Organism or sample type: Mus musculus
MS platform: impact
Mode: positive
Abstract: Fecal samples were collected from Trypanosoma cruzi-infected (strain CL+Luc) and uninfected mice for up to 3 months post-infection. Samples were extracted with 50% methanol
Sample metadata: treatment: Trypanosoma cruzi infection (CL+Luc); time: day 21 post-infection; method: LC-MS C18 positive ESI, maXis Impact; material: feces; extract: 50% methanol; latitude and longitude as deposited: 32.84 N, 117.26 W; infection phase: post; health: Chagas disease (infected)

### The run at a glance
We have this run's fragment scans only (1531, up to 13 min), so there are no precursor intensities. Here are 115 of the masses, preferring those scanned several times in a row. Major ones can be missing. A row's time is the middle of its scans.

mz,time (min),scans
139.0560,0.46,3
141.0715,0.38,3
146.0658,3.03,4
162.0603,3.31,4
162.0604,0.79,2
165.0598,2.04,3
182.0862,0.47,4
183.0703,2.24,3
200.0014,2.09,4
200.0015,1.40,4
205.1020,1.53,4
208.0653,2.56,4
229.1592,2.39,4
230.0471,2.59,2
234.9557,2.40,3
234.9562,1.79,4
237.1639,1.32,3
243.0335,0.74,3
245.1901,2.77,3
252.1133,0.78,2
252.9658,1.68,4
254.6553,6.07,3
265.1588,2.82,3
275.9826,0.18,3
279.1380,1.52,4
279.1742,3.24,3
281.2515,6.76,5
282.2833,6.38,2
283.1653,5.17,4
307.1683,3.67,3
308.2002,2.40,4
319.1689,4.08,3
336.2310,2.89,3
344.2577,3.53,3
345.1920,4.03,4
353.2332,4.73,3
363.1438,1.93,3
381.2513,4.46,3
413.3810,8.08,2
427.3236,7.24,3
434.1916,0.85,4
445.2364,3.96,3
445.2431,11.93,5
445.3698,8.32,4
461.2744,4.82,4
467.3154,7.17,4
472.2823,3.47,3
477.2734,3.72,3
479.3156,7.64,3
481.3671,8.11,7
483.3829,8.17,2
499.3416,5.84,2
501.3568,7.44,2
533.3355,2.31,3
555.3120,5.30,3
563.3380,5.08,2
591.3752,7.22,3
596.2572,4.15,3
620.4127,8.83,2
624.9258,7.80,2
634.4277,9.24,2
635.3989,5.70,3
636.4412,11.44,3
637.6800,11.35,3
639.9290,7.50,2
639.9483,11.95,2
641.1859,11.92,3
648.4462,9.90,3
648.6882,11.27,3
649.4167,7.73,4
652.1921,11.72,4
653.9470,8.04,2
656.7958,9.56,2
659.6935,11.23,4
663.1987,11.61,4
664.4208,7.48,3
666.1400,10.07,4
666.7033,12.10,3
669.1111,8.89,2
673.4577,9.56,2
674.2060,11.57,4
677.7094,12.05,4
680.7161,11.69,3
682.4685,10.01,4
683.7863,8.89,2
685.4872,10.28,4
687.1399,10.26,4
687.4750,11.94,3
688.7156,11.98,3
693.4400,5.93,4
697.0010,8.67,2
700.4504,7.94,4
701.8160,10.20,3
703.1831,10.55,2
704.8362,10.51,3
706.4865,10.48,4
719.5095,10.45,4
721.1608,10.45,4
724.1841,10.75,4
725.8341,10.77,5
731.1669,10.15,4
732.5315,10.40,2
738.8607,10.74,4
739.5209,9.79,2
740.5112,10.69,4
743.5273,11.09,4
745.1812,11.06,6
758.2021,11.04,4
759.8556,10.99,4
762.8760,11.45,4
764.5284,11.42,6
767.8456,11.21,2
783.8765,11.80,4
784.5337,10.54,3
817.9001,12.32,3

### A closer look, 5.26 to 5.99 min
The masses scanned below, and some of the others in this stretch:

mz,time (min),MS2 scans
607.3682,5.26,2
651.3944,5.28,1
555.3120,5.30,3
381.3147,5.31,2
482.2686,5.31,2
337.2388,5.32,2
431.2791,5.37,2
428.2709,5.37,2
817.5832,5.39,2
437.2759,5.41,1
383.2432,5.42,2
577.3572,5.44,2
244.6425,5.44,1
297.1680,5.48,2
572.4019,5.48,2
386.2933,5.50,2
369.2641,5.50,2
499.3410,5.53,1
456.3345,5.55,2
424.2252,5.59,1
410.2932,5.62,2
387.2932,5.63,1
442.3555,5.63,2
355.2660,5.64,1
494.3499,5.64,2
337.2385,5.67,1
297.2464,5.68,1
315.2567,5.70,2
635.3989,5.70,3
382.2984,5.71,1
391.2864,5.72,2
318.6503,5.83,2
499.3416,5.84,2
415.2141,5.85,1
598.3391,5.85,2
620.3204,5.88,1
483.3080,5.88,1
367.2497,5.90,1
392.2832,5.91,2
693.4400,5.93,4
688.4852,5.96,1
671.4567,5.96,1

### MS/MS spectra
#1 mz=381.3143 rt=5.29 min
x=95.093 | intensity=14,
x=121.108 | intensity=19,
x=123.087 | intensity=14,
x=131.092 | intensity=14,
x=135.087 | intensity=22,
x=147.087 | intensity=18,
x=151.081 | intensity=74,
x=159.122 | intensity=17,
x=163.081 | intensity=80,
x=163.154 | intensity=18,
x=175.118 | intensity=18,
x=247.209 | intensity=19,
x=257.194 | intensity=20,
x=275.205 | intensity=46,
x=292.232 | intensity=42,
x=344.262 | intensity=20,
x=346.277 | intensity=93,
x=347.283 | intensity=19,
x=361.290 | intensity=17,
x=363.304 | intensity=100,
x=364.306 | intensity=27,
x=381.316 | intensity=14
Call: Ion formula probably C22H41N2O3+. Much of the strong signal is not assigned to this ion.

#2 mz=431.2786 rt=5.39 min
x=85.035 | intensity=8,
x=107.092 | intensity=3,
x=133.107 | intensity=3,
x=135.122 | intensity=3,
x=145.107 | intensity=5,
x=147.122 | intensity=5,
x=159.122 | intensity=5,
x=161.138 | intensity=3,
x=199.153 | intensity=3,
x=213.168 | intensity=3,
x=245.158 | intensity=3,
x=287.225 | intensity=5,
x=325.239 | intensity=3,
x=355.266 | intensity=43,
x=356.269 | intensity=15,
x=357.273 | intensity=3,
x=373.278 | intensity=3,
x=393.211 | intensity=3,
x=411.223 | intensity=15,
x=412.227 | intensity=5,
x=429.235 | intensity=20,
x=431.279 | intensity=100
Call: [M+Na]+ of C24H40O5: cholic acid, CC(CCC(=O)O)C1CCC2C3C(O)CC4CC(O)CCC4(C)C3CC(O)C12C, or an isomer much like it.

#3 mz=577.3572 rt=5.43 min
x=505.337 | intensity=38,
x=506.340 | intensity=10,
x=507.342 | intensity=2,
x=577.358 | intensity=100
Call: Likely formula C27H54O11 ([M+Na]+, ion C27H54NaO11+). Likely class: Organooxygen compounds. This ion alone may not settle the call.

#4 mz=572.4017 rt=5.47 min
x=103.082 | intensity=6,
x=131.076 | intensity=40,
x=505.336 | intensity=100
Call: Comes out with scan 3, and together they fit one molecule, C27H54O11, as [M+Na]+ there and [M+NH4]+ here. That would make the ion C27H58NO11+.
Assigned peaks:
m/z 505.336 C26H49O9+
Chance of each structure for C27H54O11 [M+NH4]+:
CC(O)COC(C)COC(C)COC(C)COC(C)COC(C)COC(C)COC(C)COC(C)C(=O)O (in silico): 0.19
CC(O)COC(C)COC(C)COC(C)C(=O)OC(C)COC(C)COC(C)COC(C)COC(C)CO: 0.06
CC(O)COC(C)COC(C)COC(C)COC(C)COC(C)COC(C)COC(C)COCCC(=O)O: 0.03
other: 0.72

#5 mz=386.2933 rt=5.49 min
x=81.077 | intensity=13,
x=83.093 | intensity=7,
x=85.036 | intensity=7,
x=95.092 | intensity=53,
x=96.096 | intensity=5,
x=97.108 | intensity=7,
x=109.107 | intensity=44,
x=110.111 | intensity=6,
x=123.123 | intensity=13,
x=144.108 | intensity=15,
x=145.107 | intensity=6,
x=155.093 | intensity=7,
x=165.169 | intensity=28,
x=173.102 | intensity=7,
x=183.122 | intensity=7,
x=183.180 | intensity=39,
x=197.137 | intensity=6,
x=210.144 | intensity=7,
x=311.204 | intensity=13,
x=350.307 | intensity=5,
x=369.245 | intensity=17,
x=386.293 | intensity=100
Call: Ion formula probably C21H40NO5+. A better scan would help confirm this. Much of the strong signal is not assigned to this ion.

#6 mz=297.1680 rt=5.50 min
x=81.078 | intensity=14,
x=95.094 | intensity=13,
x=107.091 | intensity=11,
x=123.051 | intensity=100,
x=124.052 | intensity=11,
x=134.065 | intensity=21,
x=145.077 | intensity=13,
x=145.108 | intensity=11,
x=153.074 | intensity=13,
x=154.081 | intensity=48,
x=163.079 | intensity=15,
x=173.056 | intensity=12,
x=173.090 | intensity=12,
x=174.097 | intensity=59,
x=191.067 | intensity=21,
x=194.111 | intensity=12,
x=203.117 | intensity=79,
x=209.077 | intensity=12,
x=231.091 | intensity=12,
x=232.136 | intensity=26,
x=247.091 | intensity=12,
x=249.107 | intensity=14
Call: Fragments with one fitting formula: 145.108 C5H13N4O+.

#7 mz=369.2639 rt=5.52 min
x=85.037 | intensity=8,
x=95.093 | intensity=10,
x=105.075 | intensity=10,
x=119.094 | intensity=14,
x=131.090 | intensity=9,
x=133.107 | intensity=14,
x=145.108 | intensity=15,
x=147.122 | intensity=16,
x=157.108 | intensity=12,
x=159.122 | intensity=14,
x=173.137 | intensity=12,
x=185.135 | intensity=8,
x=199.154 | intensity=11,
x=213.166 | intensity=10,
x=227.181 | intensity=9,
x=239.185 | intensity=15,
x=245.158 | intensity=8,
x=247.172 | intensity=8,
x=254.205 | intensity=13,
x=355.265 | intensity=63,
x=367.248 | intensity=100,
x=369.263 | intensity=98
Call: Ion formula probably C21H37O5+. A better scan would help confirm this.

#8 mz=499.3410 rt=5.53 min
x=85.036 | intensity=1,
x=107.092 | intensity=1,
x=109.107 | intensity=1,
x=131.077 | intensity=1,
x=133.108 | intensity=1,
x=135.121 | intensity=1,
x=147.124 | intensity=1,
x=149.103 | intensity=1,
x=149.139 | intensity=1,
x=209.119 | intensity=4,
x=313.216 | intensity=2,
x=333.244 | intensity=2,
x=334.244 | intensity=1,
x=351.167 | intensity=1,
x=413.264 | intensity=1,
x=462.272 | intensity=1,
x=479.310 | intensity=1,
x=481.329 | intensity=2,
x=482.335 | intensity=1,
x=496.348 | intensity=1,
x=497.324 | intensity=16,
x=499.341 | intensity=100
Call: Ion formula probably C29H48NaO5+. A better scan would help confirm this.

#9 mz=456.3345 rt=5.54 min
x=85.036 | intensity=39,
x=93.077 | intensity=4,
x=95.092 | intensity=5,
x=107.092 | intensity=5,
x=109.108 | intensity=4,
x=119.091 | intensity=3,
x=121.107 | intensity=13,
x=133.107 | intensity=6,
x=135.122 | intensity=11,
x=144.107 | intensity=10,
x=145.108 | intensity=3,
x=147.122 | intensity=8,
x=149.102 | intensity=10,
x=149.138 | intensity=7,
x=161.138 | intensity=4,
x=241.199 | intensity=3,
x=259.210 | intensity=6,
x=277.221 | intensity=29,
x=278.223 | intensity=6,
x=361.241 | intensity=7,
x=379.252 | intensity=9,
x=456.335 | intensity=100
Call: Ion formula probably C25H46NO6+.

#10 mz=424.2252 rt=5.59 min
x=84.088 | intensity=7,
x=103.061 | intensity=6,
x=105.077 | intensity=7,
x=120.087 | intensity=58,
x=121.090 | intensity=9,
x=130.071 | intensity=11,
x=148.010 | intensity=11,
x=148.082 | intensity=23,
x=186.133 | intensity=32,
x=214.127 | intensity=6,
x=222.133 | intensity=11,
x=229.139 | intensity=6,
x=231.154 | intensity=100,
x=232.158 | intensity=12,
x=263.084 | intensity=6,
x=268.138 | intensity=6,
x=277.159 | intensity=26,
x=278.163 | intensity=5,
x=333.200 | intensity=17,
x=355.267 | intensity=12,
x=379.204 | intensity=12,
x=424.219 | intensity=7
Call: The ion is C24H30N3O4+. A better scan would help confirm this. Much of the strong signal is not assigned to this ion.

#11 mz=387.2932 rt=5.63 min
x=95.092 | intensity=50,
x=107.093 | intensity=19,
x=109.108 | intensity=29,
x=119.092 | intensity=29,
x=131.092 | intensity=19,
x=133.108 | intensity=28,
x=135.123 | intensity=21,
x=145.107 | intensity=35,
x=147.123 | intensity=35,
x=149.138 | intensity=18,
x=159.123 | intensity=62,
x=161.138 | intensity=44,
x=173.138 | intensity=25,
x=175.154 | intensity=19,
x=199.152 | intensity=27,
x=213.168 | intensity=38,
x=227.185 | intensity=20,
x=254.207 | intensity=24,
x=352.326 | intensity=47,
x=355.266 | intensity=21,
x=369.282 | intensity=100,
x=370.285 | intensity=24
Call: Ion formula probably C25H39O3+. Much of the strong signal is not assigned to this ion.

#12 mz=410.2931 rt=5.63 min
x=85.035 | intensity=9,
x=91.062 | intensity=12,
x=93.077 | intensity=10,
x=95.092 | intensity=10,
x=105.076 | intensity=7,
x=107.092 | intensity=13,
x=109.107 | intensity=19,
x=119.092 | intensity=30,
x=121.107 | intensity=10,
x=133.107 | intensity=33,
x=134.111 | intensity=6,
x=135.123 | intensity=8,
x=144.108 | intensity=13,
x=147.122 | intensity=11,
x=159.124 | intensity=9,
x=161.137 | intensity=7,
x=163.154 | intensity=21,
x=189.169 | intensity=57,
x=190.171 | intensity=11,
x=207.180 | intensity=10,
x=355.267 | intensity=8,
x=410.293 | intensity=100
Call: Ion formula probably C23H40NO5+. A better scan would help confirm this.

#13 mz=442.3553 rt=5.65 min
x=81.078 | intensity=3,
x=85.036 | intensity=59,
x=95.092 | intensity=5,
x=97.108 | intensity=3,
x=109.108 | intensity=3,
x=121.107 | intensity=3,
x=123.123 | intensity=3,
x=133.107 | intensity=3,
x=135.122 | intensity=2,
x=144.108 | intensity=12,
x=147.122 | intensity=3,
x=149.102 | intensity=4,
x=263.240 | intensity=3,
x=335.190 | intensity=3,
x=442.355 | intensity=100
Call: Ion formula probably C25H48NO5+.

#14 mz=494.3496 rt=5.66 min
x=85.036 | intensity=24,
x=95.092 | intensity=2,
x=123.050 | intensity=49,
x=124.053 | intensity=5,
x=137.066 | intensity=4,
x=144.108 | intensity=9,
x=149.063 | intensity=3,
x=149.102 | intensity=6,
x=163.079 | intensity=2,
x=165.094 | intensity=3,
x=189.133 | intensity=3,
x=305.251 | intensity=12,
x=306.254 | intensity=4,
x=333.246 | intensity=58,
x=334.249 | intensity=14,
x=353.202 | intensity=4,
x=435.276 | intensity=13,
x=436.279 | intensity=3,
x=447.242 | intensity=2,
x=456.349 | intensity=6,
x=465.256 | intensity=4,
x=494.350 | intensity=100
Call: Ion formula probably C28H48NO6+. A better scan would help confirm this.

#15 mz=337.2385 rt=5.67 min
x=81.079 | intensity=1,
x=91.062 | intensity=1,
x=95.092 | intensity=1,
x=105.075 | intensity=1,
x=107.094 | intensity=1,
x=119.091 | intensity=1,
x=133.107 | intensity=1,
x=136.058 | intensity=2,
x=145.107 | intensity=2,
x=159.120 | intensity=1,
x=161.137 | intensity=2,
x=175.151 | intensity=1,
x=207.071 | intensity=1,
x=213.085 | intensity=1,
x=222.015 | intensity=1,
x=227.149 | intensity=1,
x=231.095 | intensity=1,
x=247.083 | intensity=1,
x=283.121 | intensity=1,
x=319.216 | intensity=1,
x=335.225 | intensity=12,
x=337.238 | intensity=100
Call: Ion formula probably C20H33O4+. A better scan would help confirm this.

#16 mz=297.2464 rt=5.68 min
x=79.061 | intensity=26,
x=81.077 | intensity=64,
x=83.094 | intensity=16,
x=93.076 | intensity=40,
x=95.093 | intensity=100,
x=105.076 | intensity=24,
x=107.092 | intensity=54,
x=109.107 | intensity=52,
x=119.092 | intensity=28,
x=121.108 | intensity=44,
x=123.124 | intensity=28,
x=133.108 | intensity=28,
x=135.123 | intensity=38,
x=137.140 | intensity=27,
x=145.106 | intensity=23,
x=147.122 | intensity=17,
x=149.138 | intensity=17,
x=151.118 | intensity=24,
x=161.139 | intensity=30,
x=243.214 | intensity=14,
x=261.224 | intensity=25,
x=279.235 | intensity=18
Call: Ion formula probably C18H33O3+. Much of the strong signal is not assigned to this ion.

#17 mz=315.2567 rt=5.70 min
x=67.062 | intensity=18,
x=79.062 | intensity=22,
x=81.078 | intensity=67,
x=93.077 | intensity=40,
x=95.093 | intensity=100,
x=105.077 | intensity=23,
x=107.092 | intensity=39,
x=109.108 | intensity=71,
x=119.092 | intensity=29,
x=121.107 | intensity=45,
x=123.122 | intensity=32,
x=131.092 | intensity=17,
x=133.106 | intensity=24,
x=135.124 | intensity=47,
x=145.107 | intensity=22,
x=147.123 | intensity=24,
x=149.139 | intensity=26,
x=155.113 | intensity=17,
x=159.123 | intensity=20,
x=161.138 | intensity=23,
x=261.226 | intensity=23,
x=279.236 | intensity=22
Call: Likely formula C18H34O4 ([M+H]+, ion C18H35O4+). Much of the strong signal is not assigned to this ion.

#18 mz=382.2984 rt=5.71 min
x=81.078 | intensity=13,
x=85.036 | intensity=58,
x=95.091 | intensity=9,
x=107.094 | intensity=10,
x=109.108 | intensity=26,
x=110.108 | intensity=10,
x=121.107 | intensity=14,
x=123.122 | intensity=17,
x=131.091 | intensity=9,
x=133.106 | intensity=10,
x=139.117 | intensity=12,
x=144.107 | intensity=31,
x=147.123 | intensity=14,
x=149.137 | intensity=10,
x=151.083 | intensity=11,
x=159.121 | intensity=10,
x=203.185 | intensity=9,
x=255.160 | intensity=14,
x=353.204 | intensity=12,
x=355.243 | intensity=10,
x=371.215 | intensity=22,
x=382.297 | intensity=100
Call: Ion formula probably C22H40NO4+. A better scan would help confirm this.

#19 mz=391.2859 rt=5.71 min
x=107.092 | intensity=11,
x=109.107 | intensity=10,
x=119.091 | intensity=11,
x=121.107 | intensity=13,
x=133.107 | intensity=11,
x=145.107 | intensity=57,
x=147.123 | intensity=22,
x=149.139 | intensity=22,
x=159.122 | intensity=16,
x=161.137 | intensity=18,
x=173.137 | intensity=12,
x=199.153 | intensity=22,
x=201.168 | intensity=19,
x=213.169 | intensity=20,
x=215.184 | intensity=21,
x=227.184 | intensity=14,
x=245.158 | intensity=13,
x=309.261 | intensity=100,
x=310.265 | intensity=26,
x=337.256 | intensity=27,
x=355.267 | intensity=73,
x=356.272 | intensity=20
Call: The ion is C24H39O4+. A better scan would help confirm this. Much of the strong signal is not assigned to this ion.

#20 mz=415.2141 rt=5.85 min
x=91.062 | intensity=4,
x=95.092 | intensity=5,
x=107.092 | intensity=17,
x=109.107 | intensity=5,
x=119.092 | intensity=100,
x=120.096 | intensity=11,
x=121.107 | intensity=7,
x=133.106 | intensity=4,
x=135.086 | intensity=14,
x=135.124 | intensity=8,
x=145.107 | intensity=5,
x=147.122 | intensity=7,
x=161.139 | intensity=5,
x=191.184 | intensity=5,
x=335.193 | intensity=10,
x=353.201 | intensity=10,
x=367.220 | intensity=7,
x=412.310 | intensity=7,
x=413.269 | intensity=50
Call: Ion formula probably C24H31O6+.

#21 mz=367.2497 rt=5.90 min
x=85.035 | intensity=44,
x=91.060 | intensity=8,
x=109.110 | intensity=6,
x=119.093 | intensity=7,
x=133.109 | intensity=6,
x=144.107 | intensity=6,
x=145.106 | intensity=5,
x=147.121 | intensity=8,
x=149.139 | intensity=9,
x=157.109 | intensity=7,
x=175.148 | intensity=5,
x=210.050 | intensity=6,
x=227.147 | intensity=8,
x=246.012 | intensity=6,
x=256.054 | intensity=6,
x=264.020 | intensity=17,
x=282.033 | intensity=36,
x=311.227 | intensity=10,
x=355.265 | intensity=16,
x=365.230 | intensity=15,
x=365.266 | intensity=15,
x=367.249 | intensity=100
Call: Ion formula probably C21H35O5+. A better scan would help confirm this. Much of the strong signal is not assigned to this ion.

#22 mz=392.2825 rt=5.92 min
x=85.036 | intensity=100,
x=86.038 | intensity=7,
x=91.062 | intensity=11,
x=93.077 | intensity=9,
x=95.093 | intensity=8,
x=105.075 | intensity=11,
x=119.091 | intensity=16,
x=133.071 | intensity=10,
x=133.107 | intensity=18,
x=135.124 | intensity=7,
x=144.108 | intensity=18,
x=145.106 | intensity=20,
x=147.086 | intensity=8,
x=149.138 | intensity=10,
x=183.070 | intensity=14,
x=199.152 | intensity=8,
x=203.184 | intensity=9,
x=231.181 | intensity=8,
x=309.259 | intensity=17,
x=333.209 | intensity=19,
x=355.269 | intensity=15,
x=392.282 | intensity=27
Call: Ion formula probably C23H38NO4+. A better scan would help confirm this.

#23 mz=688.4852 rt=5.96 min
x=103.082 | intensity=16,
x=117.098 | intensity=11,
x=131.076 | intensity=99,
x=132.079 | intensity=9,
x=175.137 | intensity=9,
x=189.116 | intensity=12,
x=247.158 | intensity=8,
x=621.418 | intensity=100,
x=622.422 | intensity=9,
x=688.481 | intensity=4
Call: Ion formula probably C33H70NO13+. A better scan would help confirm this. Much of the strong signal is not assigned to this ion.

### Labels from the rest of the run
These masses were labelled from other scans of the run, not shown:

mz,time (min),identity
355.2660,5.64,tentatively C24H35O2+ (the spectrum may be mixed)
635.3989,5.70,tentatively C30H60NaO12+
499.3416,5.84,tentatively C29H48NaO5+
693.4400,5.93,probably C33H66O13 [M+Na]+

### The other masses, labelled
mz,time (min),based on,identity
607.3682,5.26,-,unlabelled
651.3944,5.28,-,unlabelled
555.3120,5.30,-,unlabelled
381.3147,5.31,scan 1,tentatively C22H41N2O3+ (the spectrum may be mixed)
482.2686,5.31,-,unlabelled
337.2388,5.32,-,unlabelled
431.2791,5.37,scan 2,"likely cholic acid or an isomer, C24H40O5 [M+Na]+"
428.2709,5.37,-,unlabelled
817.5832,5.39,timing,probably [2M+H]+ of the molecule that gives 431.2791 (likely cholic acid or an isomer)
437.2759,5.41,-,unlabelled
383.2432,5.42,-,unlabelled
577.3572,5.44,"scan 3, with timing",probably [M+Na]+ of the molecule that gives 572.4019 (C27H54O11)
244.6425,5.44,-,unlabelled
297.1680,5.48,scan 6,unlabelled
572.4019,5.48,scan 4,probably C27H54O11 [M+NH4]+
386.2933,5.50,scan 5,tentatively C21H40NO5+ (the spectrum may be mixed)
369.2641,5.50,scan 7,tentatively C21H37O5+
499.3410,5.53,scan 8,tentatively C29H48NaO5+
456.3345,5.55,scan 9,tentatively C25H46NO6+
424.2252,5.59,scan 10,probably C24H30N3O4+ (the spectrum may be mixed)
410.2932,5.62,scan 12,tentatively C23H40NO5+
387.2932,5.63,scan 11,tentatively C25H39O3+ (the spectrum may be mixed)
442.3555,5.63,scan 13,tentatively C25H48NO5+
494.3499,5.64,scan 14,tentatively C28H48NO6+
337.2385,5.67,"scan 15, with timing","tentatively C20H33O4+, though it may just be [M+Na]+ of the molecule that gives 315.2567 (C18H34O4)"
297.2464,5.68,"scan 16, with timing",probably [M+H-H2O]+ of the molecule that gives 315.2567 (C18H34O4)
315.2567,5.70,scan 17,probably C18H34O4 [M+H]+ (the spectrum may be mixed)
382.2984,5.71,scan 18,tentatively C22H40NO4+
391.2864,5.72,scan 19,probably C24H39O4+ (the spectrum may be mixed)
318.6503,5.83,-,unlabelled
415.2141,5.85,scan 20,tentatively C24H31O6+
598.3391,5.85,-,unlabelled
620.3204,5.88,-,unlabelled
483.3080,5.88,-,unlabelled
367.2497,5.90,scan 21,tentatively C21H35O5+ (the spectrum may be mixed)
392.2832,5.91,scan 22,tentatively C23H38NO4+
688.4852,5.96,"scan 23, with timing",probably [M+NH4]+ of the molecule that gives 693.4400 (C33H66O13)
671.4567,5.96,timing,probably [M+H]+ of the molecule that gives 693.4400 (C33H66O13)

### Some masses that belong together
- At 5.37 min, 2 masses probably come from one molecule, likely cholic acid or an isomer (C24H40O5): 431.2791 [M+Na]+ and 817.5832 [2M+H]+.
- At 5.48 min, 2 masses probably come from one molecule, C27H54O11: 572.4019 [M+NH4]+ and 577.3572 [M+Na]+.
- At 5.70 min, 2 masses probably come from one molecule, C18H34O4: 315.2567 [M+H]+ and 297.2464 [M+H-H2O]+.
- At 5.93 min, 3 masses probably come from one molecule, C33H66O13: 693.4400 [M+Na]+, 671.4567 [M+H]+ and 688.4852 [M+NH4]+.